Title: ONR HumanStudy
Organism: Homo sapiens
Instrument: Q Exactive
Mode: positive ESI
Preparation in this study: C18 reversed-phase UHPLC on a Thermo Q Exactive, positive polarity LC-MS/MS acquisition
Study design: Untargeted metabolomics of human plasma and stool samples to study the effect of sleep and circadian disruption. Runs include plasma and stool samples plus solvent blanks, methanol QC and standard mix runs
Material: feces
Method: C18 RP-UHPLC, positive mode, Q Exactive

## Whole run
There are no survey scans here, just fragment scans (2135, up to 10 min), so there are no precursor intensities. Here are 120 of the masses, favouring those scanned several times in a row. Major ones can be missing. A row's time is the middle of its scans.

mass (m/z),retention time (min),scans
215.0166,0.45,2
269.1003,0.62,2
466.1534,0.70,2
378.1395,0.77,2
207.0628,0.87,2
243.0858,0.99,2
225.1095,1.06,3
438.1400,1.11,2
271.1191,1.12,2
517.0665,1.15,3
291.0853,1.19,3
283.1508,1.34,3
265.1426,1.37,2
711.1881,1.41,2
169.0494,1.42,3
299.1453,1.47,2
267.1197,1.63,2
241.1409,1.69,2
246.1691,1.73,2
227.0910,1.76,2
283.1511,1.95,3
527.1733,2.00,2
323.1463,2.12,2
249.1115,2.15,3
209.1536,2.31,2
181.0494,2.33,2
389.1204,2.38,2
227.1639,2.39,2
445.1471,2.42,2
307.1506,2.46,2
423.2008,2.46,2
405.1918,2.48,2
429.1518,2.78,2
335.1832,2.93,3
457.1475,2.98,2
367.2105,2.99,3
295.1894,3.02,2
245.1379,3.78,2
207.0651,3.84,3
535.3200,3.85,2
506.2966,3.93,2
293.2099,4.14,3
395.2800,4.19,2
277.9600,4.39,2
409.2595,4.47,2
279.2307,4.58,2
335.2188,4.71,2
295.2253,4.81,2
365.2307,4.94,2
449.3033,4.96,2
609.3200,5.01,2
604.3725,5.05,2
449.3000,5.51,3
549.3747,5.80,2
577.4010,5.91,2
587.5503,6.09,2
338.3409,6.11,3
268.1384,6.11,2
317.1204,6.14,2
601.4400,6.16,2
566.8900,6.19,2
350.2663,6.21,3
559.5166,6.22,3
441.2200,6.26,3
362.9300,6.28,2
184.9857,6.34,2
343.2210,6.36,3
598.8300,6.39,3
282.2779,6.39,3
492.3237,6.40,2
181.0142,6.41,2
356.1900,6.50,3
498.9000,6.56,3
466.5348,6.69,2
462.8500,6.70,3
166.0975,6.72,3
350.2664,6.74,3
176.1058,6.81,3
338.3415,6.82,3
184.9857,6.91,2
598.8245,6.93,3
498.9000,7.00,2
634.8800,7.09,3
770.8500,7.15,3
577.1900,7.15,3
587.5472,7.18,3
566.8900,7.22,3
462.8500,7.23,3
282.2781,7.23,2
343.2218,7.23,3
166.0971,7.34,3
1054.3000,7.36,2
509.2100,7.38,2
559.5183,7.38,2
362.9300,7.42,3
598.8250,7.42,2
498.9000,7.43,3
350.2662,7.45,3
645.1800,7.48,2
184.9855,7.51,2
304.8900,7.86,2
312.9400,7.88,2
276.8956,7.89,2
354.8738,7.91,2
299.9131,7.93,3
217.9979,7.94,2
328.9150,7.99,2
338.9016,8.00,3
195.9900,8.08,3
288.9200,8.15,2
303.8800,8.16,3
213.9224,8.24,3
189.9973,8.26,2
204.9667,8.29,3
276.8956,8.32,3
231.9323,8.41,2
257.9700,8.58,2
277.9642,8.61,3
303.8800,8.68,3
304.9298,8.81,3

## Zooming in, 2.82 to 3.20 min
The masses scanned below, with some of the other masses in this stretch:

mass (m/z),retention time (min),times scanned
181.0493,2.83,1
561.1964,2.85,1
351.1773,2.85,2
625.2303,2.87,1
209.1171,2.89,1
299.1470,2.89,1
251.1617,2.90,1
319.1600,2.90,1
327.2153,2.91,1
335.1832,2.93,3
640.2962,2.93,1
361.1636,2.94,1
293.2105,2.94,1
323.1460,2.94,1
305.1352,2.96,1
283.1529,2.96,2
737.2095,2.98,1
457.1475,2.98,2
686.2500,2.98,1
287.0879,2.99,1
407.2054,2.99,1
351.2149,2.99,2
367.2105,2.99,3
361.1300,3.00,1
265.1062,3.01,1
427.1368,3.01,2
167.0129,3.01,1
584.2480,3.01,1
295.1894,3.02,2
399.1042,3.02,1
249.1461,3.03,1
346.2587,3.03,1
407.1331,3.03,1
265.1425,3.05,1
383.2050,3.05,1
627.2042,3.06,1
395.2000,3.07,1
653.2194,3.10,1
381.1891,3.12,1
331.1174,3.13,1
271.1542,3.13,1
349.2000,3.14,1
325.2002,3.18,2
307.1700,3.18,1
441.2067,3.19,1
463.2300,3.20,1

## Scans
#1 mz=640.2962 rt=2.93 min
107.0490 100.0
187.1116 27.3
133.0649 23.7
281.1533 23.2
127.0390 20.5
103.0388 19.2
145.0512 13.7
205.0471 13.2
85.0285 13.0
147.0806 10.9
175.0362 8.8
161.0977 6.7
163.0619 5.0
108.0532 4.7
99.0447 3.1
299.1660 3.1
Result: C31H46NO13+; most likely C31H42O13 as [M+NH4]+. No structure assigned. Confidence 0.99.
Peaks: 85.0285: C4H5O2+; 103.0388: C4H7O3+; 107.0490: C7H7O+; 127.0390: C6H7O3+; 133.0649: C9H9O+; 147.0806: C10H11O+; 187.1116: C13H15O+; 281.1533: C19H21O2+

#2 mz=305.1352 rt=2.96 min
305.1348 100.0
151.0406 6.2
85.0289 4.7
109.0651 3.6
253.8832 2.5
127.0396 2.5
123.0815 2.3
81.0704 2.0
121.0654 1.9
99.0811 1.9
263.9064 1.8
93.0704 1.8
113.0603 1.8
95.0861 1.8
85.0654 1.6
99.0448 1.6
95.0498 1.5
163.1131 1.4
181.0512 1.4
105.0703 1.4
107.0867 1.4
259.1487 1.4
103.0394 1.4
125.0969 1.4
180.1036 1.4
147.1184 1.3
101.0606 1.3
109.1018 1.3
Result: Best ion formula, uncertain: C15H22NaO5+. Confidence 0.79.
Peaks: 81.0704: C6H9+; 85.0289: C4H5O2+; 85.0654: C5H9O+; 93.0704: C7H9+; 95.0498: C6H7O+; 95.0861: C7H11+; 99.0448: C5H7O2+; 99.0811: C6H11O+; 101.0606: C5H9O2+; 103.0394: C4H7O3+; 105.0703: C8H9+; 107.0867: C8H11+; 109.0651: C7H9O+; 109.1018: C8H13+; 113.0603: C6H9O2+; 121.0654: C8H9O+; 123.0815: C8H11O+; 125.0969: C8H13O+; 127.0396: C6H7O3+; 305.1348: C15H22NaO5+ (precursor)

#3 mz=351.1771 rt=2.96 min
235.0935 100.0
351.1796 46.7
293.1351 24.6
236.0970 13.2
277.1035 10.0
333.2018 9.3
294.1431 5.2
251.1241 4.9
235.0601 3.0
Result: C17H28NaO6+; most likely C17H28O6 as [M+Na]+. No structure assigned. Confidence 0.88.
Peaks: 235.0935: C11H16NaO4+; 251.1241: C12H20NaO4+; 277.1035: C13H18NaO5+ (C4H10O lost); 293.1351: C14H22NaO5+ (C3H6O lost); 351.1796: C17H28NaO6+ (precursor)

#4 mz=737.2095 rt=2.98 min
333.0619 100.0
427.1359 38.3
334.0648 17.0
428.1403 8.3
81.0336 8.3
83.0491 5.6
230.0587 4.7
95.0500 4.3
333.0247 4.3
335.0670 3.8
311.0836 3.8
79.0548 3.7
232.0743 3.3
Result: Tentative formulas, best first: C37H37O16+ 0.23.

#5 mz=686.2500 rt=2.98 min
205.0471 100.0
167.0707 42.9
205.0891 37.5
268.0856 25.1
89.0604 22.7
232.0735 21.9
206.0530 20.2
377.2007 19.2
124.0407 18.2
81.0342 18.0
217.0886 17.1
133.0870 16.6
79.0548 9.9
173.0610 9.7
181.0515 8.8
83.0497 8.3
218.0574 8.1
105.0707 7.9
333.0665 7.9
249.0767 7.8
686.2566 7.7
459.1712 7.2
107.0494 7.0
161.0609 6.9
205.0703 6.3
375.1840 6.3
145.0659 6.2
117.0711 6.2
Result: By mass alone: 105.0707 C8H9+, 89.0604 C4H9O2+, 79.0548 C6H7+. Often a marker: 89.0604 (polyethylene glycol unit); isomers are possible.

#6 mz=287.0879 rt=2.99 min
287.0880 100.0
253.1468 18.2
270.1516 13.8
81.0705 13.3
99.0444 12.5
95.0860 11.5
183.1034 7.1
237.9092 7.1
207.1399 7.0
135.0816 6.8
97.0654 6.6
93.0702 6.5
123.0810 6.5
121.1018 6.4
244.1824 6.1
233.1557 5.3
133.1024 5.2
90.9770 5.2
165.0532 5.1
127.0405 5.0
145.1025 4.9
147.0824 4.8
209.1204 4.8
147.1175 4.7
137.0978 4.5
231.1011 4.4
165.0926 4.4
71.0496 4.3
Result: C14H16NaO5+; most likely C14H16O5 as [M+Na]+. No structure assigned. This ion alone may not settle the call. Confidence 0.73.
Peaks: 71.0496: C4H7O+; 81.0705: C6H9+; 93.0702: C7H9+; 95.0860: C7H11+; 97.0654: C6H9O+; 99.0444: C5H7O2+; 121.1018: C9H13+; 123.0810: C8H11O+; 133.1024: C10H13+; 135.0816: C9H11O+; 145.1025: C11H13+; 147.1175: C11H15+; 287.0880: C14H16NaO5+ (precursor)

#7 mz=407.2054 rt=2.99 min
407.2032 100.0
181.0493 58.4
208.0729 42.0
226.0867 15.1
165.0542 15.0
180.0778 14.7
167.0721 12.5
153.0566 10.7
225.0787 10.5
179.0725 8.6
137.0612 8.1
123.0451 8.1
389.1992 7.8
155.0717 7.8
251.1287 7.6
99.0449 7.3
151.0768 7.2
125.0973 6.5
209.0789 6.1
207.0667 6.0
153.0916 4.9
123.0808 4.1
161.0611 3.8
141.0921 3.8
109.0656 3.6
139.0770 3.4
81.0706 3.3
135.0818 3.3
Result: Best ion formula, uncertain: C20H32NaO7+. Confidence 0.59.
Peaks: 81.0706: C6H9+; 99.0449: C5H7O2+; 109.0656: C7H9O+; 123.0451: C7H7O2+; 123.0808: C8H11O+; 125.0973: C8H13O+; 141.0921: C8H13O2+; 153.0916: C9H13O2+; 165.0542: C9H9O3+; 181.0493: C9H9O4+; 207.0667: C11H11O4+; 251.1287: C14H19O4+; 407.2032: C20H32NaO7+ (precursor)

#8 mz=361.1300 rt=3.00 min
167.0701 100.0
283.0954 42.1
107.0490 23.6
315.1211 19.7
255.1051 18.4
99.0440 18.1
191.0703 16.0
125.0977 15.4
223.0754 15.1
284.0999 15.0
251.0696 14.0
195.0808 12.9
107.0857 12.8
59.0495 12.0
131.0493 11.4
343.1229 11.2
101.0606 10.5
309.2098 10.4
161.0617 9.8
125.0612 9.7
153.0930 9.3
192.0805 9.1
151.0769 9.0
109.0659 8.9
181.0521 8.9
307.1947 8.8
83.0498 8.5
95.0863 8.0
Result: C19H21O7+; most likely C19H20O7 as [M+H]+. No structure assigned. Confidence 0.91.
Structure candidates for C19H20O7 [M+H]+, most likely first: COc1cc(C2Oc3c(OC)cc(C=O)cc3C2CO)cc(OC)c1O: 15%; other: 85%
Peaks: 59.0495: C3H7O+; 83.0498: C5H7O+; 95.0863: C7H11+; 99.0440: C5H7O2+; 101.0606: C5H9O2+; 107.0490: C7H7O+; 107.0857: C8H11+; 109.0659: C7H9O+; 131.0493: C9H7O+; 167.0701: C9H11O3+; 191.0703: C11H11O3+; 195.0808: C14H11O+; 223.0754: C15H11O2+; 251.0696: C16H11O3+; 283.0954: C17H15O4+ (C2H6O3 lost); 315.1211: C18H19O5+ (CH2O2 lost)

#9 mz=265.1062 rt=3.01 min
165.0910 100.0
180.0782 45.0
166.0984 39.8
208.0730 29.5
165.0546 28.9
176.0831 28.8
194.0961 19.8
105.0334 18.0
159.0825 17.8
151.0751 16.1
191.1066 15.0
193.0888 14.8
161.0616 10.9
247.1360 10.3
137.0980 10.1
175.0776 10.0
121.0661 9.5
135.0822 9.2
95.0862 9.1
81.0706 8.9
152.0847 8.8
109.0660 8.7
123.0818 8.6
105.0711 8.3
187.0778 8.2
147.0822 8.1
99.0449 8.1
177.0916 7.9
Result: Comes out with scan 6, and together they fit one molecule, C14H16O5, as [M+Na]+ there and [M+H]+ here. The ion is then C14H17O5+.
Peaks: 81.0706: C6H9+; 95.0862: C7H11+; 99.0449: C5H7O2+; 105.0334: C7H5O+; 105.0711: C8H9+; 109.0660: C7H9O+; 121.0661: C8H9O+; 123.0818: C8H11O+; 151.0751: C9H11O2+; 165.0546: C9H9O3+; 165.0910: C10H13O2+; 177.0916: C11H13O2+ (C3H4O3 lost); 191.1066: C12H15O2+ (C2H2O3 lost)

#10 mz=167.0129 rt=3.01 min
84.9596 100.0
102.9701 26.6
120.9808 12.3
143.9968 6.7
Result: Likely inorganic or metal-containing ion. Confidence 0.80.

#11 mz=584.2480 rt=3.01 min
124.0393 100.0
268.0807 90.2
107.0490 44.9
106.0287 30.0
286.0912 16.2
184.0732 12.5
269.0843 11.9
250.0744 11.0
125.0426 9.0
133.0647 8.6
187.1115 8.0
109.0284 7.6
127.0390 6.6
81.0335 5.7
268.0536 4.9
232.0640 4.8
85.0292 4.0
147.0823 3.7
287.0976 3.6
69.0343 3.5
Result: Composition C31H38NO10+; not identified further. Confidence 0.98.
Peaks: 81.0335: C5H5O+; 106.0287: C6H4NO+; 107.0490: C7H7O+; 109.0284: C6H5O2+; 124.0393: C6H6NO2+; 127.0390: C6H7O3+; 133.0647: C9H9O+; 187.1115: C13H15O+; 268.0807: C12H14NO6+; 286.0912: C12H16NO7+

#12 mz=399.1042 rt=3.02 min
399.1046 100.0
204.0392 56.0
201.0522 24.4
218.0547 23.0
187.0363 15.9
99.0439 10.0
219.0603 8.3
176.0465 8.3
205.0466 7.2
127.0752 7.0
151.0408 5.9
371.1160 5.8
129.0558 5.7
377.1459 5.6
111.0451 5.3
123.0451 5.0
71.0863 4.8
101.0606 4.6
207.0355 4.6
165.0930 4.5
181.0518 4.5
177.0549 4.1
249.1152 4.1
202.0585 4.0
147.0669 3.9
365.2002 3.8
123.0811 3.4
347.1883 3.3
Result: Best ion formula, uncertain: C19H20NaO8+. Confidence 0.86.
Peaks: 71.0863: C5H11+; 99.0439: C5H7O2+; 101.0606: C5H9O2+; 111.0451: C6H7O2+; 123.0451: C7H7O2+; 123.0811: C8H11O+; 127.0752: C7H11O2+; 129.0558: C6H9O3+; 177.0549: C10H9O3+; 187.0363: C9H8NaO3+; 201.0522: C10H10NaO3+; 205.0466: C9H10NaO4+; 399.1046: C19H20NaO8+ (precursor)

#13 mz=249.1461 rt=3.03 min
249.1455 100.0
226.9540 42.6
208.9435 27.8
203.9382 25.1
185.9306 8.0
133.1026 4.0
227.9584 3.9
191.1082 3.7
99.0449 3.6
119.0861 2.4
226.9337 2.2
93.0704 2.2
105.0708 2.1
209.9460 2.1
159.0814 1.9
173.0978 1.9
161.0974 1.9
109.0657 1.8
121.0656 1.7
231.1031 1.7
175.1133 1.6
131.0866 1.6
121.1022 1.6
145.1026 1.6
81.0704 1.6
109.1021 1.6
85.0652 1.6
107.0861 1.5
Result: By mass alone: 99.0449 C5H7O2+, 93.0704 C7H9+.

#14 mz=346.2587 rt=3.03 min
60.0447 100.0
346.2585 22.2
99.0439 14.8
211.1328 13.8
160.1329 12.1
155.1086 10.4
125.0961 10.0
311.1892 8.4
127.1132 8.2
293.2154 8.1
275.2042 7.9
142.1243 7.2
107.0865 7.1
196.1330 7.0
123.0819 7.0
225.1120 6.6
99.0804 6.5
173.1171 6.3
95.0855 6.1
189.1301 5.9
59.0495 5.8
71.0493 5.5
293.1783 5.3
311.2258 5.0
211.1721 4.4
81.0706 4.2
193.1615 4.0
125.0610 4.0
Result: Best ion formula, uncertain: C18H36NO5+. Confidence 0.57.
Peaks: 59.0495: C3H7O+; 60.0447: C2H6NO+; 71.0493: C4H7O+; 81.0706: C6H9+; 95.0855: C7H11+; 99.0439: C5H7O2+; 99.0804: C6H11O+; 107.0865: C8H11+; 125.0961: C8H13O+; 160.1329: C8H18NO2+; 173.1171: C9H17O3+; 346.2585: C18H36NO5+ (precursor)

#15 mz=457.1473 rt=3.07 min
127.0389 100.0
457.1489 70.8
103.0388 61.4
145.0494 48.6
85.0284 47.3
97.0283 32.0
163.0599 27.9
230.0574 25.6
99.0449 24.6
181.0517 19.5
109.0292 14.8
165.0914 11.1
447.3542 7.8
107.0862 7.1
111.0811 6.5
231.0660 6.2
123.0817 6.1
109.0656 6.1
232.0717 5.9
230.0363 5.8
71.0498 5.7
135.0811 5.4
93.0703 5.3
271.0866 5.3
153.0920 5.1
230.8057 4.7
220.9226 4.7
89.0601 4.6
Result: C22H26NaO9+; most likely C22H26O9 as [M+Na]+. No structure assigned. This scan alone may not settle the call. Confidence 0.83.
Structure candidates for C22H26O9 [M+Na]+, most likely first: COc1cc(C(=O)C(CO)Oc2c(OC)cc(C=CCO)cc2OC)cc(OC)c1O (in silico): 10%; COc1cc(C(O)C(CO)Oc2c(OC)cc(C=CCO)cc2OC)cc2c1OCO2 (in silico): 4%; other: 86%
Peaks: 71.0498: C4H7O+; 85.0284: C4H5O2+; 89.0601: C4H9O2+; 93.0703: C7H9+; 97.0283: C5H5O2+; 99.0449: C5H7O2+; 103.0388: C4H7O3+; 107.0862: C8H11+; 109.0292: C6H5O2+; 109.0656: C7H9O+; 111.0811: C7H11O+; 123.0817: C8H11O+; 127.0389: C6H7O3+; 135.0811: C9H11O+; 145.0494: C6H9O4+; 153.0920: C9H13O2+; 163.0599: C6H11O5+; 165.0914: C10H13O2+; 231.0660: C13H11O4+; 457.1489: C22H26NaO9+ (precursor)

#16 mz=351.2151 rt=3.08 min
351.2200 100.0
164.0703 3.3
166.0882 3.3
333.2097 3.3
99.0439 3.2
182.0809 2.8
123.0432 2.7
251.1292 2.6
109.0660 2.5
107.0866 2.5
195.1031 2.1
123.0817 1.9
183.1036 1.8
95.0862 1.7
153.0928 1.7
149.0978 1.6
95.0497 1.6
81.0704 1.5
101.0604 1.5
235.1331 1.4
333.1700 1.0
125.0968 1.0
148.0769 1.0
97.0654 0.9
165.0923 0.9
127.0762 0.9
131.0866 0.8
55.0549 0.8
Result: By mass alone: 131.0866 C10H11+, 127.0762 C7H11O2+, 123.0817 C8H11O+, 109.0660 C7H9O+, 107.0866 C8H11+, 95.0862 C7H11+, 81.0704 C6H9+, 55.0549 C4H7+.

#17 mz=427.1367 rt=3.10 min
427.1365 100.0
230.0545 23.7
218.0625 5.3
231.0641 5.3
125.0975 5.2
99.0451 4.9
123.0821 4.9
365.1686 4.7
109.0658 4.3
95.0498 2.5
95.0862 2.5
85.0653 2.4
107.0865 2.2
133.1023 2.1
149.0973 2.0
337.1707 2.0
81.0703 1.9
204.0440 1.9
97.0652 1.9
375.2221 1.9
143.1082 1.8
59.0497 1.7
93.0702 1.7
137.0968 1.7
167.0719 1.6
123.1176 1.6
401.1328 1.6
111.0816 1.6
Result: Best ion formula, uncertain: C21H24NaO8+. Confidence 0.57.
Structure candidates for C21H24O8 [M+Na]+, most likely first: armaosigenin, COc1cc(C(O)C(CO)Oc2c(OC)cc(C=CC=O)cc2OC)ccc1O: 15%; other: 85%
Peaks: 59.0497: C3H7O+; 81.0703: C6H9+; 85.0653: C5H9O+; 93.0702: C7H9+; 95.0498: C6H7O+; 95.0862: C7H11+; 97.0652: C6H9O+; 99.0451: C5H7O2+; 107.0865: C8H11+; 109.0658: C7H9O+; 111.0816: C7H11O+; 123.1176: C9H15+; 133.1023: C10H13+; 137.0968: C9H13O+; 149.0973: C10H13O+; 427.1365: C21H24NaO8+ (precursor)

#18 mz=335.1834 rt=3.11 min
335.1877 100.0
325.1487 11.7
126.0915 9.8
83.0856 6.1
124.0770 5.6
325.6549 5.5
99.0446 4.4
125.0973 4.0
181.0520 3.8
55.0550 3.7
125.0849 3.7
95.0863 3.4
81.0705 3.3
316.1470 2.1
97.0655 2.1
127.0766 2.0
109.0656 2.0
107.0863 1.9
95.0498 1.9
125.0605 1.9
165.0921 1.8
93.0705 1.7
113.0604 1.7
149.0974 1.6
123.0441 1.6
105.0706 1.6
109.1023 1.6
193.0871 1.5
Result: By mass alone: 127.0766 C7H11O2+, 125.0973 C8H13O+, 124.0770 C7H10NO+, 109.1023 C8H13+, 109.0656 C7H9O+, 107.0863 C8H11+, 105.0706 C8H9+, 95.0863 C7H11+, 93.0705 C7H9+, 83.0856 C6H11+, 81.0705 C6H9+, 55.0550 C4H7+.

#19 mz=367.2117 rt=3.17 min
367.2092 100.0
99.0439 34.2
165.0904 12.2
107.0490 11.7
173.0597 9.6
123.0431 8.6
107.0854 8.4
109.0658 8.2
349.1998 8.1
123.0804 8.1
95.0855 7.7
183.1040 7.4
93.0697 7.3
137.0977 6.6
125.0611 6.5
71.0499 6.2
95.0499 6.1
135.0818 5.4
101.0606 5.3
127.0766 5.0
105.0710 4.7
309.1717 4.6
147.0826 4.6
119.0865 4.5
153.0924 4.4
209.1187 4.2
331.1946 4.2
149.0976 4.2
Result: C20H31O6+; most likely C20H30O6 as [M+H]+. No structure assigned. This scan alone may not settle the call. Confidence 0.77.
Peaks: 71.0499: C4H7O+; 93.0697: C7H9+; 95.0499: C6H7O+; 95.0855: C7H11+; 99.0439: C5H7O2+; 101.0606: C5H9O2+; 105.0710: C8H9+; 107.0490: C7H7O+; 107.0854: C8H11+; 109.0658: C7H9O+; 119.0865: C9H11+; 123.0431: C7H7O2+; 123.0804: C8H11O+; 127.0766: C7H11O2+; 165.0904: C10H13O2+; 173.0597: C11H9O2+; 209.1187: C12H17O3+; 309.1717: C17H25O5+ (C3H6O lost); 349.1998: C20H29O5+ (H2O lost); 367.2092: C20H31O6+ (precursor)

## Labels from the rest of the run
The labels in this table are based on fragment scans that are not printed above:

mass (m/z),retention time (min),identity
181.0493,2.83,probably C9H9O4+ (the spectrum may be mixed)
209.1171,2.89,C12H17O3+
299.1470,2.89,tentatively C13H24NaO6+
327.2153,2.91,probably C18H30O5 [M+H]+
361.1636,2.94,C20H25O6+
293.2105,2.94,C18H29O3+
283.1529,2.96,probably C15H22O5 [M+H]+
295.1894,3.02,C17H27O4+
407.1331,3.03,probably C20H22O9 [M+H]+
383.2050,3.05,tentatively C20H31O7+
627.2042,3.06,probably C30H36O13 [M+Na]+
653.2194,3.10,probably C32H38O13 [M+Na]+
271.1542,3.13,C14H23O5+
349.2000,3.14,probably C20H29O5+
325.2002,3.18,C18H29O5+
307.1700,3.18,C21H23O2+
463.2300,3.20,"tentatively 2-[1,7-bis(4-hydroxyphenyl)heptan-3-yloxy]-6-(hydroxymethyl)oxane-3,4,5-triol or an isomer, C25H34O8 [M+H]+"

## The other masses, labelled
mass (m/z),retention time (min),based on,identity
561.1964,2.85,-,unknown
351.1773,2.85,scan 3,probably C17H28O6 [M+Na]+
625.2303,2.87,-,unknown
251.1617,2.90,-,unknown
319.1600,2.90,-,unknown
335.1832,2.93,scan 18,unknown
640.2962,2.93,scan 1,probably C31H42O13 [M+NH4]+
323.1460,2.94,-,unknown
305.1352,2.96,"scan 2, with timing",probably [M+Na]+ of the molecule that gives 283.1529 (C15H22O5)
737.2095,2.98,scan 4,unknown
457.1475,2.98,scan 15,probably C22H26O9 [M+Na]+
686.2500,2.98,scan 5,unknown
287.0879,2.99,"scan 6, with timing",probably [M+Na]+ of the molecule that gives 265.1062 (C14H16O5)
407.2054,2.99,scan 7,tentatively C20H32NaO7+
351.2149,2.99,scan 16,unknown
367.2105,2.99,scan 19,probably C20H30O6 [M+H]+
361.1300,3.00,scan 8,probably C19H20O7 [M+H]+
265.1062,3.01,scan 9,probably C14H16O5 [M+H]+
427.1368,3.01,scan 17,tentatively C21H24NaO8+
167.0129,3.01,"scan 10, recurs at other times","probably an inorganic or metal-containing ion (perhaps background, or a peak's tail)"
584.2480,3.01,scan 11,C31H38NO10+
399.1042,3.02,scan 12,tentatively C19H20NaO8+
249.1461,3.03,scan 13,unknown
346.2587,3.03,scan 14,tentatively C18H36NO5+
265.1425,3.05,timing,probably [M+H-H2O]+ of the molecule that gives 283.1529 (C15H22O5)
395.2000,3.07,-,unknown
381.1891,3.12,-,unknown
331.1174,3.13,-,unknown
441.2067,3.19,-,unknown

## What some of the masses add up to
- At 2.96 min, 3 masses probably come from one molecule, C15H22O5: 283.1529 [M+H]+, 305.1352 [M+Na]+ and 265.1425 [M+H-H2O]+.
- At 3.01 min, 2 masses probably come from one molecule, C14H16O5: 265.1062 [M+H]+ and 287.0879 [M+Na]+.